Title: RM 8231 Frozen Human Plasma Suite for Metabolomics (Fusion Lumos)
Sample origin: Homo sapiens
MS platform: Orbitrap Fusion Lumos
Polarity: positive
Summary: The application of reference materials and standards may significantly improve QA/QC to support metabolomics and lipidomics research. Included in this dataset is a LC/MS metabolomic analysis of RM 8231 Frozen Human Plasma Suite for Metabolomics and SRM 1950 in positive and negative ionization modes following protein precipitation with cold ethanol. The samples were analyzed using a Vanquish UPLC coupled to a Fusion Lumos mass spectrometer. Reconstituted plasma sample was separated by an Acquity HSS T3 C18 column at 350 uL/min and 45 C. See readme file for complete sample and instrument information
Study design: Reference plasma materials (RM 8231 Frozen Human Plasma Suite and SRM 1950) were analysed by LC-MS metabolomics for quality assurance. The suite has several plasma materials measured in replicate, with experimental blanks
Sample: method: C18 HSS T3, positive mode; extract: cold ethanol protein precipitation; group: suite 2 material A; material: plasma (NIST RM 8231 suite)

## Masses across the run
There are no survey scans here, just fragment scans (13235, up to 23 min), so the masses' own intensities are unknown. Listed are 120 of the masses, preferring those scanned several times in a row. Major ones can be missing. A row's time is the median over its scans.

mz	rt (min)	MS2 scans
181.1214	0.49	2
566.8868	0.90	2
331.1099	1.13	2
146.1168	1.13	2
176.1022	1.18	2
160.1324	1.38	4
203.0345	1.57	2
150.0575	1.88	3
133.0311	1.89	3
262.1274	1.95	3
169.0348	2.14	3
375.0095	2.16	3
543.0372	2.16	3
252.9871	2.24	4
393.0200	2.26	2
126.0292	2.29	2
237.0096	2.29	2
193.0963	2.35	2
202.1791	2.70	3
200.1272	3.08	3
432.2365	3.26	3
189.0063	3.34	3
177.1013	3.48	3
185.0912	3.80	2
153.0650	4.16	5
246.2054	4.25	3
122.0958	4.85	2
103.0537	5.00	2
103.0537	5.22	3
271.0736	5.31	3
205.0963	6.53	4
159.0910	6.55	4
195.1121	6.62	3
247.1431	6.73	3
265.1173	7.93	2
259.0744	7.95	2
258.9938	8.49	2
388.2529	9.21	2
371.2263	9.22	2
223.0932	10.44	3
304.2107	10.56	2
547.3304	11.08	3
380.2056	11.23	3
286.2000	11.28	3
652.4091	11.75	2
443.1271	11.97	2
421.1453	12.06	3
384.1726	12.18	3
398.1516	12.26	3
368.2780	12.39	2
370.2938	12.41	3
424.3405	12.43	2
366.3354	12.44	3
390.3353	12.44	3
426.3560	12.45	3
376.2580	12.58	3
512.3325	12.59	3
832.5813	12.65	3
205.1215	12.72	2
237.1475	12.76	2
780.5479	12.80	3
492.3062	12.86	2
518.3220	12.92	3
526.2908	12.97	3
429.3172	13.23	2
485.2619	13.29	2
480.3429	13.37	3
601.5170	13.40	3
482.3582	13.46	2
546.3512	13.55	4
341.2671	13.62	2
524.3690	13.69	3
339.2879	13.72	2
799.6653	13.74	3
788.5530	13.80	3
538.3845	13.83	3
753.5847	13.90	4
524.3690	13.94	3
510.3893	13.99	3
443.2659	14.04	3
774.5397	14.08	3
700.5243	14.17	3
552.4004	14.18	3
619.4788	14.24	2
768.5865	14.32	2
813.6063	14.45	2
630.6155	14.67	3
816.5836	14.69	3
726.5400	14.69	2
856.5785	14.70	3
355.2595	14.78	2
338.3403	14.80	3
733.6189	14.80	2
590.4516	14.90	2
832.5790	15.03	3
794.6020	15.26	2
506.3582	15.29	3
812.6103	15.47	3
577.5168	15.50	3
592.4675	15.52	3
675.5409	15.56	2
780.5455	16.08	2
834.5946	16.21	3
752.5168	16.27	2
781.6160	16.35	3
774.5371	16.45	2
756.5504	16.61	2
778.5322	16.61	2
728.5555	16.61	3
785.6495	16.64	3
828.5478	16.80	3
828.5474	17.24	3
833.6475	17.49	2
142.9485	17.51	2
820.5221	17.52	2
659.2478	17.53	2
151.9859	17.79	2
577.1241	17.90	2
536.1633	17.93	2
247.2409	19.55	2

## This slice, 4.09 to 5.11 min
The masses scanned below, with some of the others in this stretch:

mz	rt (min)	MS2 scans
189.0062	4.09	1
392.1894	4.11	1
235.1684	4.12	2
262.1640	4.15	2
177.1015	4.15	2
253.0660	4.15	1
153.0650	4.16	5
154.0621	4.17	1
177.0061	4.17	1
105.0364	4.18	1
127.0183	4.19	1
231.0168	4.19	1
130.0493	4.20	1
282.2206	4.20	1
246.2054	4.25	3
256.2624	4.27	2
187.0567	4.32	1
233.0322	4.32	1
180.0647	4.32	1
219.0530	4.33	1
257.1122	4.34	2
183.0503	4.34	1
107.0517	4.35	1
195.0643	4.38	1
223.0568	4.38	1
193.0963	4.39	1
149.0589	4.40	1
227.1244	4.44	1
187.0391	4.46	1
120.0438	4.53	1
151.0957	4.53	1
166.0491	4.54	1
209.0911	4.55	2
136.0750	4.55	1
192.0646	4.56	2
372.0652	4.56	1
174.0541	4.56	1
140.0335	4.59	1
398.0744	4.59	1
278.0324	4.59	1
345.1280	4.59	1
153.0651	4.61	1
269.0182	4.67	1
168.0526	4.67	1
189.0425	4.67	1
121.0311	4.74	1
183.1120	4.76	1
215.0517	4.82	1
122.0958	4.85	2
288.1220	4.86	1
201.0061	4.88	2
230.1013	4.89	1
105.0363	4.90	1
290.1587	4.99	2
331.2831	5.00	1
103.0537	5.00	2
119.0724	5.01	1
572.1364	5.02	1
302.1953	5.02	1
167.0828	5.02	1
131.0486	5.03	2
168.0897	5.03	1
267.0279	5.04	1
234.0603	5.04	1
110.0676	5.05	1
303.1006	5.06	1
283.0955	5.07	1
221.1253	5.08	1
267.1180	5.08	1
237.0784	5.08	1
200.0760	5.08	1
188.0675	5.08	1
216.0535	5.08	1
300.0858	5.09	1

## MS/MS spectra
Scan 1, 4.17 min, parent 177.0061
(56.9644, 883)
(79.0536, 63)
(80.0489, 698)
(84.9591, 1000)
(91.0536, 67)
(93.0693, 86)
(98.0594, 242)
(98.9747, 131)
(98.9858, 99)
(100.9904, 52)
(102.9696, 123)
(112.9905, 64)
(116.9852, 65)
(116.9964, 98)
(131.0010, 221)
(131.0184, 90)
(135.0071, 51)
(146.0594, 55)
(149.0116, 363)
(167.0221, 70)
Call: Probably not a sample metabolite as such: calcium adduct ion, CaC4H9O5+.

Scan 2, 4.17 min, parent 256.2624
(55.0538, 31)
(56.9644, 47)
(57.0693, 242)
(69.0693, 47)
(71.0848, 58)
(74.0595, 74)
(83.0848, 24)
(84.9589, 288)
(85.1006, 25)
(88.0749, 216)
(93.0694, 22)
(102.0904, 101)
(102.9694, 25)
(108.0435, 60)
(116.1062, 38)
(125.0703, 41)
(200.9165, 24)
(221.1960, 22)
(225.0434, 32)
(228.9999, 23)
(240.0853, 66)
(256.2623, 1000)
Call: The ion is C16H34NO+. Likely class: Fatty Acyls.
Peaks: 55.0538 C4H7+; 57.0693 C4H9+; 69.0693 C5H9+; 71.0848 C5H11+; 74.0595 C3H8NO+; 83.0848 C6H11+; 85.1006 C6H13+; 88.0749 C4H10NO+; 93.0694 C7H9+; 102.0904 C5H12NO+; 116.1062 C6H14NO+; 256.2623 C16H34NO+ precursor

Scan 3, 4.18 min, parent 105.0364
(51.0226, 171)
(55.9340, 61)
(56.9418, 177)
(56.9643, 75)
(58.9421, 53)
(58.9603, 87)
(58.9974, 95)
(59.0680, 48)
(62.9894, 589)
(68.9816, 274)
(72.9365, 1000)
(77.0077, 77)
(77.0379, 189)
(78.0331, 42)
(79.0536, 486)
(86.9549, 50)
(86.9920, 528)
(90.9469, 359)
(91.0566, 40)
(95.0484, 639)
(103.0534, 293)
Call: Tentative composition C4H9OS+. This spectrum alone may not be enough to confirm it. Much of the strong signal is not assigned to this ion.

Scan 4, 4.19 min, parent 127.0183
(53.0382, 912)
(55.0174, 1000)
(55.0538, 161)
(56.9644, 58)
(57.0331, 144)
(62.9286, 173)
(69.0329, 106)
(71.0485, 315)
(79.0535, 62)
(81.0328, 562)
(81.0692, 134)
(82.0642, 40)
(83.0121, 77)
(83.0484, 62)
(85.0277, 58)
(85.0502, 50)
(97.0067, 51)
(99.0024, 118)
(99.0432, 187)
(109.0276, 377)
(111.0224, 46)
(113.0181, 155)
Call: Tentative composition C9H3O+.

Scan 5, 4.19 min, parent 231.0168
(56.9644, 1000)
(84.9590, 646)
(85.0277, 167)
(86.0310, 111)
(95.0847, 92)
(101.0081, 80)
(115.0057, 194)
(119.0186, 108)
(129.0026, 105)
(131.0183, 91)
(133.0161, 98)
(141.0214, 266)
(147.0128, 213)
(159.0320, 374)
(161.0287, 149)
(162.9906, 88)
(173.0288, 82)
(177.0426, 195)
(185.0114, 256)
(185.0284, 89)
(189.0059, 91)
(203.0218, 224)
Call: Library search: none. No confident formula. Neutral losses: CO to 203.0218, CH2O2 to 185.0114, C6H10O4 to 84.9590. Low-mass fragments fit 85.0277 C4H5O2+.

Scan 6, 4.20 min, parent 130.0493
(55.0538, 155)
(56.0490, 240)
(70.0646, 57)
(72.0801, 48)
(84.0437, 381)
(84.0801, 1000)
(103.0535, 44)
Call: Likely formula C5H7NO3 ([M+H]+, ion C5H8NO3+).

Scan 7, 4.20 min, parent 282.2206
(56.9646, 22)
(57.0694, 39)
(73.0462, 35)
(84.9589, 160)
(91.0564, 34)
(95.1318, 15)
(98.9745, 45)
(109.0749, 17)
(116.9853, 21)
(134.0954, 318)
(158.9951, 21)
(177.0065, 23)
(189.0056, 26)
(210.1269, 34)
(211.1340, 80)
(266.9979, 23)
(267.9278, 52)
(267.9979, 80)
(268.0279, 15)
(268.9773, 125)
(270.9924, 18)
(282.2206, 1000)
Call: The ion is C20H28N+.

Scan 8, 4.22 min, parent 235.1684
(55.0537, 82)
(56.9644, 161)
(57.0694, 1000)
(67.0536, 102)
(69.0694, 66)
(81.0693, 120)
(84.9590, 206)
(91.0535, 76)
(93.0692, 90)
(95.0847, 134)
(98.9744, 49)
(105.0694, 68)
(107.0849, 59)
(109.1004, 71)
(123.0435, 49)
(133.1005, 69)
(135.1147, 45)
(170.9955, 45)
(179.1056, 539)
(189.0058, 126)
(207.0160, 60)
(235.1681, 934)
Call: [M+H]+ of C15H22O2; a weak lead is 3,5-Ditert-butyl-4-hydroxybenzaldehyde, CC(C)(C)c1cc(C=O)cc(C(C)(C)C)c1O or something close to it.
Peaks: 55.0537 C4H7+; 57.0694 C4H9+; 67.0536 C5H7+; 69.0694 C5H9+; 81.0693 C6H9+; 91.0535 C7H7+; 93.0692 C7H9+; 95.0847 C7H11+; 105.0694 C8H9+; 107.0849 C8H11+; 109.1004 C8H13+; 123.0435 C7H7O2+; 133.1005 C10H13+; 179.1056 C11H15O2+ loss of C4H8; 235.1681 C15H23O2+ precursor
Candidates for C15H22O2 [M+H]+, with the chance of each: 3,5-Ditert-butyl-4-hydroxybenzaldehyde, CC(C)(C)c1cc(C=O)cc(C(C)(C)C)c1O (36%); 3,5-Di-tert-butylsalicylaldehyde, CC(C)(C)c1cc(C=O)c(O)c(C(C)(C)C)c1 (12%); none of these (52%)

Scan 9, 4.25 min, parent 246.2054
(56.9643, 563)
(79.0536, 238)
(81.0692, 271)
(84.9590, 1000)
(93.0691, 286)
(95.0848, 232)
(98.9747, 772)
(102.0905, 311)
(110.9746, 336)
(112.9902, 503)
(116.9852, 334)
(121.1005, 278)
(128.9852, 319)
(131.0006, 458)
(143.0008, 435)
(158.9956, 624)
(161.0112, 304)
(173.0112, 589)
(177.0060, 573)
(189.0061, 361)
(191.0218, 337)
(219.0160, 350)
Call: The ion is C13H28NO3+. This scan alone may not settle the call. Much of the strong signal is not assigned to this ion.

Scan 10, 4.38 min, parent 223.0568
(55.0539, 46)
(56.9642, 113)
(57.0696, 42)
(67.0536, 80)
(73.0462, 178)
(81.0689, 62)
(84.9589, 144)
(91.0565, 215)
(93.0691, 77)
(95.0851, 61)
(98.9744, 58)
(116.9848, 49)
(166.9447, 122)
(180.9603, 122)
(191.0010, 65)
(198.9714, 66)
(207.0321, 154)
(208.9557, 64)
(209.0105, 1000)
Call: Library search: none. No confident formula. Low-mass fragments fit 95.0851 C7H11+, 93.0691 C7H9+, 81.0689 C6H9+, 67.0536 C5H7+.

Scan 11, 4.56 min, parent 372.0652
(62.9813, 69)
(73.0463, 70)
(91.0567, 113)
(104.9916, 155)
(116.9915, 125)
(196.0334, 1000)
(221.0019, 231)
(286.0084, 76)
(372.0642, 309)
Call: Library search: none. Ranked ion formulas (unconfirmed): C15H19NO6PS+, score 0.77. If right, neutral C15H18NO6PS, [M+H]+. If C15H19NO6PS+: peaks explained: 221.0019 C7H10O4PS+, 91.0567 C4H11S+. Neutral losses: C6H8O6 to 196.0334.

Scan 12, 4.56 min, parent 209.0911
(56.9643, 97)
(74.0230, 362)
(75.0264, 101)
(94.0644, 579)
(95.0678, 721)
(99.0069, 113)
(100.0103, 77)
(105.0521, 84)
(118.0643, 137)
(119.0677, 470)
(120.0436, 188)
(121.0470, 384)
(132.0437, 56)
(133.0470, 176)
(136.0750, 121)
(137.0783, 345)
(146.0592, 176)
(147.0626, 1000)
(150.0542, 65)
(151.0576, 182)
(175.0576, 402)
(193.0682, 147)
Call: The ion is C10H13N2O3+. Much of the strong signal is not assigned to this ion.

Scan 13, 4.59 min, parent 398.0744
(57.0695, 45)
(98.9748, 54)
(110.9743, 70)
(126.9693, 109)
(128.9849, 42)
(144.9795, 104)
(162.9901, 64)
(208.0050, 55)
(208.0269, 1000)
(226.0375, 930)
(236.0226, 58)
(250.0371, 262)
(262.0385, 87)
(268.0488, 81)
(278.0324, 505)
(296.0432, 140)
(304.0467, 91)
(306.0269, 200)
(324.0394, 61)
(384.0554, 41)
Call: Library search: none. No confident formula.

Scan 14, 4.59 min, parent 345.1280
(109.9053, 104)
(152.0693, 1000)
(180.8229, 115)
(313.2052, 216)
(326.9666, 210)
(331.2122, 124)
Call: [M+NH4]+ of C14H17NO8; probably Acetaminophen glucuronide, CC(=O)Nc1ccc(OC2OC(C(=O)O)C(O)C(O)C2O)cc1 or a near isomer. Likely class: Organooxygen compounds. This scan alone may not settle the call.
Peaks: 152.0693 C8H10NO2+

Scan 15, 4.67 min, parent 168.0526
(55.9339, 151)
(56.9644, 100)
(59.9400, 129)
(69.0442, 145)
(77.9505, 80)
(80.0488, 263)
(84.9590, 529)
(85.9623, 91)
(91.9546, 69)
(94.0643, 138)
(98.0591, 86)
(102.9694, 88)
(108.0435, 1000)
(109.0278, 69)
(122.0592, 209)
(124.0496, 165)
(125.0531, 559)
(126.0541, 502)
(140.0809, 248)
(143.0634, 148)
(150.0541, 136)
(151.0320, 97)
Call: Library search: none. No confident formula. Low-mass fragments fit 126.0541 C6H8NO2+, 124.0496 C5H6N3O+, 122.0592 C7H8NO+, 109.0278 C6H5O2+, 108.0435 C6H6NO+, 98.0591 C5H8NO+, 94.0643 C6H8N+, 69.0442 C3H5N2+.

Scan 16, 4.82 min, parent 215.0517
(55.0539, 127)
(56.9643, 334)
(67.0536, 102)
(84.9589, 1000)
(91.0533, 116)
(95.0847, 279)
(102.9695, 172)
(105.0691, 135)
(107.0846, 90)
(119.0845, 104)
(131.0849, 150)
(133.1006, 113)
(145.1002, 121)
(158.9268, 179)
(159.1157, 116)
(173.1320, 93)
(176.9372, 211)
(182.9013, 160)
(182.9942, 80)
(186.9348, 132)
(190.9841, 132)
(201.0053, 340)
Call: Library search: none. No confident formula. Low-mass fragments fit 91.0533 C7H7+, 55.0539 C4H7+.

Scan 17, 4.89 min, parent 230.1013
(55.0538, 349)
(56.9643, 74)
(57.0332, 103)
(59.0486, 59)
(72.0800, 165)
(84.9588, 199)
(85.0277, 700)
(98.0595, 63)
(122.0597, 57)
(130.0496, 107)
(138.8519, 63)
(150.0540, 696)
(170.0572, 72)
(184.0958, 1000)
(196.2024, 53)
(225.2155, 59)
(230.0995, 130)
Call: [M+H]+ of C10H15NO5; best candidate, uncertain: CC(C)C(NC(=O)C1=COCCO1)C(=O)O. Likely class: Carboxylic acids and derivatives.
Peaks: 55.0538 C4H7+; 57.0332 C3H5O+; 59.0486 C3H7O+; 72.0800 C4H10N+; 85.0277 C4H5O2+; 98.0595 C5H8NO+; 122.0597 C7H8NO+; 130.0496 C5H8NO3+; 150.0540 C8H8NO2+; 184.0958 C9H14NO3+ loss of CH2O2; 230.0995 C10H16NO5+ precursor
Candidates for C10H15NO5 [M+H]+, with the chance of each: CC(C)C(NC(=O)C1=COCCO1)C(=O)O (54%); CC(C)C(NC(=O)C1CCC(=O)O1)C(=O)O (in silico) (3%); none of these (43%)

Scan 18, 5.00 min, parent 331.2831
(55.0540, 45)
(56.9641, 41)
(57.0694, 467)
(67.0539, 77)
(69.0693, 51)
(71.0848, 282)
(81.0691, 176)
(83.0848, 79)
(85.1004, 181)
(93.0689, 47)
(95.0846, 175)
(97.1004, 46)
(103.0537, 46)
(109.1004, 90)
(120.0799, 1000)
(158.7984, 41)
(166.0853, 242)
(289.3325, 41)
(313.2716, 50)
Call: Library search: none. Ranked ion formulas (unconfirmed): C20H35N4+, score 0.09. Low-mass fragments fit 120.0799 C8H10N+, 109.1004 C8H13+, 95.0846 C7H11+, 85.1004 C6H13+, 83.0848 C6H11+, 81.0691 C6H9+, 71.0848 C5H11+, 69.0693 C5H9+, 67.0539 C5H7+, 57.0694 C4H9+. Commonly read as 120.0799 (phenylalanine immonium), though other structures fit.

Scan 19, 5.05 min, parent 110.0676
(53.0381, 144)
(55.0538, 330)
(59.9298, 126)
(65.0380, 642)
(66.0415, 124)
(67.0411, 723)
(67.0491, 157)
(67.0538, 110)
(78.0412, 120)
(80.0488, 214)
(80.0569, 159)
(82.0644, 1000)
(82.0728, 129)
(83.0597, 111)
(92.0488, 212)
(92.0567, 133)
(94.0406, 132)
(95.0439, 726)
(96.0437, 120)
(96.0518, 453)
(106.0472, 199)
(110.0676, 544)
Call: Tentative composition C7H9O+. What was isolated is the M+1 isotope of that ion.

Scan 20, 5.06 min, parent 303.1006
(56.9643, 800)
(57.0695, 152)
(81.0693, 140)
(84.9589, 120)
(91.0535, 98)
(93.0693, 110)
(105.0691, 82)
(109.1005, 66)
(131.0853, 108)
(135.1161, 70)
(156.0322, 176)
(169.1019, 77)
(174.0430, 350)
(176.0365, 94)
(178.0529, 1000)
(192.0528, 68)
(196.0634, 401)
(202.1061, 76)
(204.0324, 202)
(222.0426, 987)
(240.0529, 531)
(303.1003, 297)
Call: Probably not a sample metabolite as such: calcium adduct ion, CaC14H19N2O3+.

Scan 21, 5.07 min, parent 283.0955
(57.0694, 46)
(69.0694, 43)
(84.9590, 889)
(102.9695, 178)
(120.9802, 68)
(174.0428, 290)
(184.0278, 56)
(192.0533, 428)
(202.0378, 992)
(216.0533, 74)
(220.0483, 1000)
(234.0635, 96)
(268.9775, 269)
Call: Probably not a sample metabolite as such: calcium adduct ion, CaC11H19N2O4+. This scan alone may not settle the call.

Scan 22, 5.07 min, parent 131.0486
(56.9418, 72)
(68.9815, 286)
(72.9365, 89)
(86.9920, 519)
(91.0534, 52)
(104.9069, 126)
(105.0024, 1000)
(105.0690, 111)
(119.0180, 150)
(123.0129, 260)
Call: The ion is C9H7O+. This scan alone may not settle the call. Much of the strong signal is not assigned to this ion.

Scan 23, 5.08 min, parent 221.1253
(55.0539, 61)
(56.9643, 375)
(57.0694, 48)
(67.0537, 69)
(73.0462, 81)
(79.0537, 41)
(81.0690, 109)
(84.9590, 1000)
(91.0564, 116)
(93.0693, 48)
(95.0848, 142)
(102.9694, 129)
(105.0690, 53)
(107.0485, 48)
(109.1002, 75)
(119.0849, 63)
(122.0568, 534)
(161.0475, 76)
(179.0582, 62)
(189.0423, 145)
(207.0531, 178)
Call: Tentative composition C10H18N2NaO2+. Much of the strong signal is not assigned to this ion.

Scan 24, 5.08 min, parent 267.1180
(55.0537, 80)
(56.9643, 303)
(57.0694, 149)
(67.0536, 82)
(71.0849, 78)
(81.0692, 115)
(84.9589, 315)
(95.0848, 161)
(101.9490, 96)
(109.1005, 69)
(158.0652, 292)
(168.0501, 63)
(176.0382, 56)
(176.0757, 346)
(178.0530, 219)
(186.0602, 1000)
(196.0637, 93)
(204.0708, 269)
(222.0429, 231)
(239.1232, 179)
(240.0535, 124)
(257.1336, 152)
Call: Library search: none. No confident formula. Neutral losses: CO to 239.1232. Low-mass fragments fit 109.1005 C8H13+, 95.0848 C7H11+, 81.0692 C6H9+, 71.0849 C5H11+, 67.0536 C5H7+, 57.0694 C4H9+, 55.0537 C4H7+.

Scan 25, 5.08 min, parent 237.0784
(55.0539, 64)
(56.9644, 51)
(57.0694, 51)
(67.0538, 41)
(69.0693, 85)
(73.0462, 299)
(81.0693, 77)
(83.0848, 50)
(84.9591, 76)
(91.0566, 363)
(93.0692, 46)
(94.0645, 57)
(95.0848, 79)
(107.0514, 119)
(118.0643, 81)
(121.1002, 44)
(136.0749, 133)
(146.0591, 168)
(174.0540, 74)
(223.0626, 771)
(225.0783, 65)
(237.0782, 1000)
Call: Reads as siloxane background ion.

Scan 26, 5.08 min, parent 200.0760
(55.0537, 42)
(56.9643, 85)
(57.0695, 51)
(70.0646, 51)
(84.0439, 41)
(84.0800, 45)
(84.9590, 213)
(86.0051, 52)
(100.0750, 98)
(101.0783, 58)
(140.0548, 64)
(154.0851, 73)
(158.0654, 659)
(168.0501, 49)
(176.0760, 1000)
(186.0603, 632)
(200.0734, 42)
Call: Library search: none. No confident formula. Neutral losses: C2H2O to 158.0654.

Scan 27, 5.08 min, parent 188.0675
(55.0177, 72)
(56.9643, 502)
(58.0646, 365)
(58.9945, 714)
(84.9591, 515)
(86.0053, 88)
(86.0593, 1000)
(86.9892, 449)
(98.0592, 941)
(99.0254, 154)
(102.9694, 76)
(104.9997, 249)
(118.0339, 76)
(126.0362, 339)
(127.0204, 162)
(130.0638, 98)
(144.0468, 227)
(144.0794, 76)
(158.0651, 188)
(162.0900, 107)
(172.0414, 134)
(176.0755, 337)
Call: The ion is C9H11NNaO2+. Another ion of the same compound would help confirm this. Much of the strong signal is not assigned to this ion.

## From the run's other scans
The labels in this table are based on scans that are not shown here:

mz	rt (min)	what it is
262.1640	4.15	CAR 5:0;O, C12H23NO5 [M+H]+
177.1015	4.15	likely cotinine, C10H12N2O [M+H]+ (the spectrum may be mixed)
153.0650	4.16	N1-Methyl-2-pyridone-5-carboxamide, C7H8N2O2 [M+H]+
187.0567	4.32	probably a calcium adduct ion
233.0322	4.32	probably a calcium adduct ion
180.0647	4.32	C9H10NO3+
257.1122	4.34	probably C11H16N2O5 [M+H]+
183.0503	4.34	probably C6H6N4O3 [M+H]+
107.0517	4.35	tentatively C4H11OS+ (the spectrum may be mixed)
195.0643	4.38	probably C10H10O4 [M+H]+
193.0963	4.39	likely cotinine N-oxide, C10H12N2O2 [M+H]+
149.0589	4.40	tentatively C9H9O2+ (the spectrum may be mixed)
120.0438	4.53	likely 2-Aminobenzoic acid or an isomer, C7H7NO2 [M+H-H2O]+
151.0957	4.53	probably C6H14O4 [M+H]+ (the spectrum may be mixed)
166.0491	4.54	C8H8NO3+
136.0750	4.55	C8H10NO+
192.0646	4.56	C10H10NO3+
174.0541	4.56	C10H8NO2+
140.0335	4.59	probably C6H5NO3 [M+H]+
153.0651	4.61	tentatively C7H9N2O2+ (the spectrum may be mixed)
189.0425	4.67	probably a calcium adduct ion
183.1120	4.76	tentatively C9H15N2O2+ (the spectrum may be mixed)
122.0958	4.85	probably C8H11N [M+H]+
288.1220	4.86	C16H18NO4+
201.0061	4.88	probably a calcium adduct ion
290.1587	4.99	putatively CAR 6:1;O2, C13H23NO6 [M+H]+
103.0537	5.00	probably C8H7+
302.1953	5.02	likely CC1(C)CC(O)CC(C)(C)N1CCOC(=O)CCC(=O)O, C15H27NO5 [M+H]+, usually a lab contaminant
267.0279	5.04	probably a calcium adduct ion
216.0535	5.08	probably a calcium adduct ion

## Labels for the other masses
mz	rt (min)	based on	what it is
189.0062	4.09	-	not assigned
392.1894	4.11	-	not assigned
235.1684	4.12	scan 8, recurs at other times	tentatively 3,5-Ditert-butyl-4-hydroxybenzaldehyde or an isomer, C15H22O2 [M+H]+, usually a lab contaminant (perhaps background, or a peak's tail)
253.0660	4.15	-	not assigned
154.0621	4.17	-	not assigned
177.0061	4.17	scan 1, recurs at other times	probably a calcium adduct ion (perhaps background, or a peak's tail)
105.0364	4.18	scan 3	tentatively C4H9OS+ (the spectrum may be mixed)
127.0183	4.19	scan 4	tentatively C9H3O+
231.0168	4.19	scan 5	not assigned
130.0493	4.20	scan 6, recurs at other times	probably C5H7NO3 [M+H]+ (perhaps background, or a peak's tail)
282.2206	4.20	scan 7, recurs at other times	probably C20H28N+ (perhaps background, or a peak's tail)
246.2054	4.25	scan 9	probably C13H28NO3+ (the spectrum may be mixed)
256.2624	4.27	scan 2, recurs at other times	C16H34NO+ (perhaps background, or a peak's tail)
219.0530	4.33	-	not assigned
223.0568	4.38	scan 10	not assigned
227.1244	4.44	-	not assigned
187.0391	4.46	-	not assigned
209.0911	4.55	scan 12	probably C10H13N2O3+ (the spectrum may be mixed)
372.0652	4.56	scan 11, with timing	probably [M+2Na-H]+ of the molecule that gives 345.1280 (likely Acetaminophen glucuronide or an isomer)
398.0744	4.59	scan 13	not assigned
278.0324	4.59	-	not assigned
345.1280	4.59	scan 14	likely Acetaminophen glucuronide or an isomer, C14H17NO8 [M+NH4]+
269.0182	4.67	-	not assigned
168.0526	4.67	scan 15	not assigned
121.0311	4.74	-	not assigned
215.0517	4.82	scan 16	not assigned
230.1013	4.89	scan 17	tentatively CC(C)C(NC(=O)C1=COCCO1)C(=O)O, C10H15NO5 [M+H]+
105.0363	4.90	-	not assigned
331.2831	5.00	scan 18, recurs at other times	not assigned (perhaps background, or a peak's tail)
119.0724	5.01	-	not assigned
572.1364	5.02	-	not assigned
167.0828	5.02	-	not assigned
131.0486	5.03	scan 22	probably C9H7O+ (the spectrum may be mixed)
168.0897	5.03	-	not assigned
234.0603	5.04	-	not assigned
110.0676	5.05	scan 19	perhaps an isotope peak of C7H9O+
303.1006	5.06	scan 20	probably a calcium adduct ion
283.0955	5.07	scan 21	probably a calcium adduct ion
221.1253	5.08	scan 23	tentatively C10H18N2NaO2+ (the spectrum may be mixed)
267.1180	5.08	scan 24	not assigned
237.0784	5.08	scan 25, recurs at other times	probably a siloxane background ion (perhaps background, or a peak's tail)
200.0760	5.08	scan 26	not assigned
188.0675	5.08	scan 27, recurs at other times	probably C9H11NNaO2+ (the spectrum may be mixed) (perhaps background, or a peak's tail)
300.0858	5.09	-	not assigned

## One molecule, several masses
- At 4.59 min, 2 masses probably come from one molecule, likely Acetaminophen glucuronide or an isomer (C14H17NO8): 345.1280 [M+NH4]+ and 372.0652 [M+2Na-H]+.